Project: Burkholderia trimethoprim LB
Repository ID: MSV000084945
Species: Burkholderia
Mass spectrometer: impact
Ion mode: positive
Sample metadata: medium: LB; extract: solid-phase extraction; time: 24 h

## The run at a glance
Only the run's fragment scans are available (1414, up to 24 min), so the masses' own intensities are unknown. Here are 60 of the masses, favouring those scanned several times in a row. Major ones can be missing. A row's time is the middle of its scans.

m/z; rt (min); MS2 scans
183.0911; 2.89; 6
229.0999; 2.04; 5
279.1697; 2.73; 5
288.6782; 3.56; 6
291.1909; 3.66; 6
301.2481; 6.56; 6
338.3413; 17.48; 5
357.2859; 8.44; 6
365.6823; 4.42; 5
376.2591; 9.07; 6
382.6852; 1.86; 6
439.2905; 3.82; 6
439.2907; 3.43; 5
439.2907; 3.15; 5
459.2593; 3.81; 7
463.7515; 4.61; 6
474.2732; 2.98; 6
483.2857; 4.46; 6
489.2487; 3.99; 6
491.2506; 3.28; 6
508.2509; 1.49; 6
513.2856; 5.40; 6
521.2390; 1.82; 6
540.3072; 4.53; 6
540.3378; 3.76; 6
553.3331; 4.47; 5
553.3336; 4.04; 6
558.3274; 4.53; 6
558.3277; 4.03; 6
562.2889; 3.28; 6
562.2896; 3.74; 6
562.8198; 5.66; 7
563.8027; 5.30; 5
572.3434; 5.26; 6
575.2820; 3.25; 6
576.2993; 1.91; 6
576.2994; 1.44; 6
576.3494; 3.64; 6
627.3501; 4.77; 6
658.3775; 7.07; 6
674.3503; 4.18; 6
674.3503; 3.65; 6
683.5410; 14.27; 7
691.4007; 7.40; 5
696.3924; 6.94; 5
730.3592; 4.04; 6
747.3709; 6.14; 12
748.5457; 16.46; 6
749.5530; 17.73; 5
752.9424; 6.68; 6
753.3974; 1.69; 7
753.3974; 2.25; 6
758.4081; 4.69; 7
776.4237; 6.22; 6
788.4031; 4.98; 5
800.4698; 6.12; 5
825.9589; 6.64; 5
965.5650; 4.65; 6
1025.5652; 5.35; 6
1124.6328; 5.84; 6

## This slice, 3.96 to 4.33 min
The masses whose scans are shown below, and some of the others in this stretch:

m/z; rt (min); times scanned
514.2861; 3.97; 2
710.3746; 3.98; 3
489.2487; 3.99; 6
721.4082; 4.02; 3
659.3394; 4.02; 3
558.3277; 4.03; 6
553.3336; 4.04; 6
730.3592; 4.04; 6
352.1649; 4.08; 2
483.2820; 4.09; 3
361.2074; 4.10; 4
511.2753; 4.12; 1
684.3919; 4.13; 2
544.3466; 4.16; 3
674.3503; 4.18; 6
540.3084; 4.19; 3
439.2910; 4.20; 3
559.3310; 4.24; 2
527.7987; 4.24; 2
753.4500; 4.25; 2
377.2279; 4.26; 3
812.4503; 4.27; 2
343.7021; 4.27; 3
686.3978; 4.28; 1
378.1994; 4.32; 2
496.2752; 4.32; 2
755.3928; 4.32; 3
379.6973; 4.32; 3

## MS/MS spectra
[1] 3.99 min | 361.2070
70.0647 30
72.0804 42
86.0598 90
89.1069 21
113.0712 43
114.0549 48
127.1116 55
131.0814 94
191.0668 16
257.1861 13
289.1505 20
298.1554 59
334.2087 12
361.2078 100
Small ions: 131.0814 C5H11N2O2+, 114.0549 C5H8NO2+, 113.0712 C5H9N2O+, 89.1069 C4H13N2+, 86.0598 C4H8NO+, 72.0804 C4H10N+, 70.0647 C4H8N+. Often a marker: 70.0647 (proline immonium); isomers are possible.

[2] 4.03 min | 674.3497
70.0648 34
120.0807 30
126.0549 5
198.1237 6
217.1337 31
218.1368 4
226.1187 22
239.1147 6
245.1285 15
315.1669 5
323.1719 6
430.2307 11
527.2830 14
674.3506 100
Likely CC(C)C(NC(=O)C(CO)NC(=O)C(CCC(N)=O)NC(=O)C1CCCN1C(=O)C1CCCN1C(=O)C(N)Cc1ccccc1)C(=O)O or a close isomer (C32H47N7O9, [M+H]+). (p = 0.77). Class: Polypeptides.
Peaks:
- 674.3506 = C32H48N7O9+ (precursor)
- 527.2830 = C23H39N6O8+
- 323.1719 = C15H23N4O4+
- 315.1669 = C13H23N4O5+
- 245.1285 = C14H17N2O2+
- 239.1147 = C10H15N4O3+
- 226.1187 = C10H16N3O3+
- 217.1337 = C13H17N2O+
- 198.1237 = C9H16N3O2+
- 126.0549 = C6H8NO2+
- 70.0648 = C4H8N+

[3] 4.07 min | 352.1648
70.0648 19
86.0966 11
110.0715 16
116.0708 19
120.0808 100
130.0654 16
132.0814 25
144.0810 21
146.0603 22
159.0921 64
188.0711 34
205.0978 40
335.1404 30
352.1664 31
Likely H-phe-trp-oh, NC(Cc1ccccc1)C(=O)NC(Cc1c[nH]c2ccccc12)C(=O)O or a close isomer (C20H21N3O3, [M+H]+). (p = 0.79). Class: Carboxylic acids and derivatives.
Peaks:
- 352.1664 = C20H22N3O3+ (precursor)
- 335.1404 = C20H19N2O3+ (loss of NH3)
- 205.0978 = C11H13N2O2+
- 188.0711 = C11H10NO2+
- 159.0921 = C10H11N2+
- 146.0603 = C9H8NO+
- 144.0810 = C10H10N+
- 132.0814 = C9H10N+
- 130.0654 = C9H8N+
- 116.0708 = C5H10NO2+
- 110.0715 = C5H8N3+
- 86.0966 = C5H12N+
- 70.0648 = C4H8N+

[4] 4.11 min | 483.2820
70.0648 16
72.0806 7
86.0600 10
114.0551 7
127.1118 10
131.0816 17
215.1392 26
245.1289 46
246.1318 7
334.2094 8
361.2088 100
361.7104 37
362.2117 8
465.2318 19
Small ions: 131.0816 C5H11N2O2+, 127.1118 C8H15O+, 114.0551 C5H8NO2+, 86.0600 C4H8NO+, 72.0806 C4H10N+, 70.0648 C4H8N+. Often a marker: 70.0648 (proline immonium); isomers are possible.

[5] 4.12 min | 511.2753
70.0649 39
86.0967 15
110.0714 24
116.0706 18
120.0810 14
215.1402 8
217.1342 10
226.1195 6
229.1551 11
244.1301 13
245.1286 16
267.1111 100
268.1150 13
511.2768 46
Small ions: 116.0706 C5H10NO2+, 86.0967 C5H12N+, 70.0649 C4H8N+. Often a marker: 70.0649 (proline immonium); isomers are possible.

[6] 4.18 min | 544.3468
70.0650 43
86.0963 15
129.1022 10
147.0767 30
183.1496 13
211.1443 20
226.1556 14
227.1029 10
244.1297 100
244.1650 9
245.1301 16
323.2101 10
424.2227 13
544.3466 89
Small ions: 147.0767 C5H11N2O3+, 129.1022 C6H13N2O+, 86.0963 C5H12N+, 70.0650 C4H8N+. Often a marker: 86.0963 (leucine or isoleucine immonium), 70.0650 (proline immonium); isomers are possible.

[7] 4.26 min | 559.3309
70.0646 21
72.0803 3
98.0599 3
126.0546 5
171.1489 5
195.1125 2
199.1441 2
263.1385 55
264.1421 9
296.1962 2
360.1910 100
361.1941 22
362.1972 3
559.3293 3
Likely CC(C)C(N)C(=O)NC(C(=O)N1CCCC1C(=O)N1CCCC1C(=O)NC(Cc1ccccc1)C(=O)O)C(C)C or a close isomer (C29H43N5O6, [M+H]+). (p = 0.74) Class: Polypeptides. The selected precursor is its M+1 isotope peak.

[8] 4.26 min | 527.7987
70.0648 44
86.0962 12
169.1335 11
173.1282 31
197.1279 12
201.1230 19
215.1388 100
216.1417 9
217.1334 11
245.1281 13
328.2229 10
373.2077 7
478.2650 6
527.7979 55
Small ions: 86.0962 C5H12N+, 70.0648 C4H8N+. Often a marker: 70.0648 (proline immonium); isomers are possible.

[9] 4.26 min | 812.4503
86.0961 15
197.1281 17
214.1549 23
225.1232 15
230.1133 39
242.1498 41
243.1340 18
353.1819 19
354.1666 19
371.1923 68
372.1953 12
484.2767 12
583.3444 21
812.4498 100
C36H62N9O12+; most likely C36H61N9O12 as [M+H]+. No structure assigned. (p = 0.81). Class: Carboxylic acids and derivatives.
Peaks:
- 812.4498 = C36H62N9O12+ (precursor)
- 242.1498 = C11H20N3O3+
- 230.1133 = C9H16N3O4+
- 225.1232 = C11H17N2O3+
- 214.1549 = C10H20N3O2+
- 197.1281 = C10H17N2O2+
- 86.0961 = C5H12N+

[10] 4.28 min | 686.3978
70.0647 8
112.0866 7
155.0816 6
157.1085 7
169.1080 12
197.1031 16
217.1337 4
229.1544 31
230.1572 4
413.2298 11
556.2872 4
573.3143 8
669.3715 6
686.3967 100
[M+H]+ of C33H51N9O7; a weak lead is CCC(C)C(NC(=O)C1CCCN1C(=O)C(Cc1ccccc1)NC(=O)C1CCCN1C(=O)CNC(=O)C(N)CCCNC(=N)N)C(=O)O or something close to it. (p = 0.69). Class: Polypeptides.
Peaks:
- 686.3967 = C33H52N9O7+ (precursor)
- 669.3715 = C33H49N8O7+ (loss of NH3)
- 573.3143 = C27H41N8O6+
- 556.2872 = C27H38N7O6+
- 229.1544 = C11H21N2O3+
- 217.1337 = C13H17N2O+
- 197.1031 = C8H13N4O2+
- 169.1080 = C7H13N4O+
- 157.1085 = C6H13N4O+
- 155.0816 = C7H11N2O2+
- 112.0866 = C5H10N3+
- 70.0647 = C4H8N+

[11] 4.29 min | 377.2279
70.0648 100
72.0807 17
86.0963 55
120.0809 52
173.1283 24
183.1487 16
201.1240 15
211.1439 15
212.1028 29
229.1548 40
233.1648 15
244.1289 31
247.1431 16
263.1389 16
Candidate ion formulas, none certain: C17H33N2O7+, score 0.30. Small ions: 86.0963 C5H12N+, 72.0807 C4H10N+, 70.0648 C4H8N+. Often a marker: 86.0963 (leucine or isoleucine immonium), 70.0648 (proline immonium); isomers are possible.

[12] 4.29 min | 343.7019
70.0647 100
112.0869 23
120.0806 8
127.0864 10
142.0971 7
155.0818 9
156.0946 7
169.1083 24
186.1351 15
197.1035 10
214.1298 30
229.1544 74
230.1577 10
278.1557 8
Small ions: 142.0971 C6H12N3O+, 112.0869 C5H10N3+, 70.0647 C4H8N+. Often a marker: 70.0647 (proline immonium); isomers are possible.

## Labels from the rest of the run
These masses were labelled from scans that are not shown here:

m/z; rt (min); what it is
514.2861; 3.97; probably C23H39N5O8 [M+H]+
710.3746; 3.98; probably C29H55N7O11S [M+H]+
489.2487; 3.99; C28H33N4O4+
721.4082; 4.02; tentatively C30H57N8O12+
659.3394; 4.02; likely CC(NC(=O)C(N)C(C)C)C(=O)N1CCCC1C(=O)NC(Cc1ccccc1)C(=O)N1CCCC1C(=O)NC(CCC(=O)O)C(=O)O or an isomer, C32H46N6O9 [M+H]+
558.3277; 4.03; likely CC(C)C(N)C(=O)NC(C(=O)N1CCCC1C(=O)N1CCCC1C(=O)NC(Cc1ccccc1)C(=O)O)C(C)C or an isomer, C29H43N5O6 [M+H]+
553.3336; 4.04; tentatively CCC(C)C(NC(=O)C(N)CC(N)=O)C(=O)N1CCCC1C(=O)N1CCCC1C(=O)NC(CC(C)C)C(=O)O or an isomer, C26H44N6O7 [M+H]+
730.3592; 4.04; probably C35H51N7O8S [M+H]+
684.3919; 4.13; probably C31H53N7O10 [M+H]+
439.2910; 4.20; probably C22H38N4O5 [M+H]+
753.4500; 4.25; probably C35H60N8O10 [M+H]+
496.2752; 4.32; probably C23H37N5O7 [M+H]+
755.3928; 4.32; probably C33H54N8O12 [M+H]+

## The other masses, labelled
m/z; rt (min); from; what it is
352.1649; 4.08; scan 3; likely H-phe-trp-oh or an isomer, C20H21N3O3 [M+H]+
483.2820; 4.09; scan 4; unknown
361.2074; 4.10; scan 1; unknown
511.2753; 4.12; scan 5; unknown
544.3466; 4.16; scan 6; unknown
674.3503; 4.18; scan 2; likely CC(C)C(NC(=O)C(CO)NC(=O)C(CCC(N)=O)NC(=O)C1CCCN1C(=O)C1CCCN1C(=O)C(N)Cc1ccccc1)C(=O)O or an isomer, C32H47N7O9 [M+H]+
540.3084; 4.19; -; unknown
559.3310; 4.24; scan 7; perhaps an isotope peak of C29H44N5O6+
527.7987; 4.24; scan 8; unknown
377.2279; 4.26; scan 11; unknown
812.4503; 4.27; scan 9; probably C36H61N9O12 [M+H]+
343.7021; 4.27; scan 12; unknown
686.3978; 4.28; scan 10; tentatively CCC(C)C(NC(=O)C1CCCN1C(=O)C(Cc1ccccc1)NC(=O)C1CCCN1C(=O)CNC(=O)C(N)CCCNC(=N)N)C(=O)O or an isomer, C33H51N9O7 [M+H]+
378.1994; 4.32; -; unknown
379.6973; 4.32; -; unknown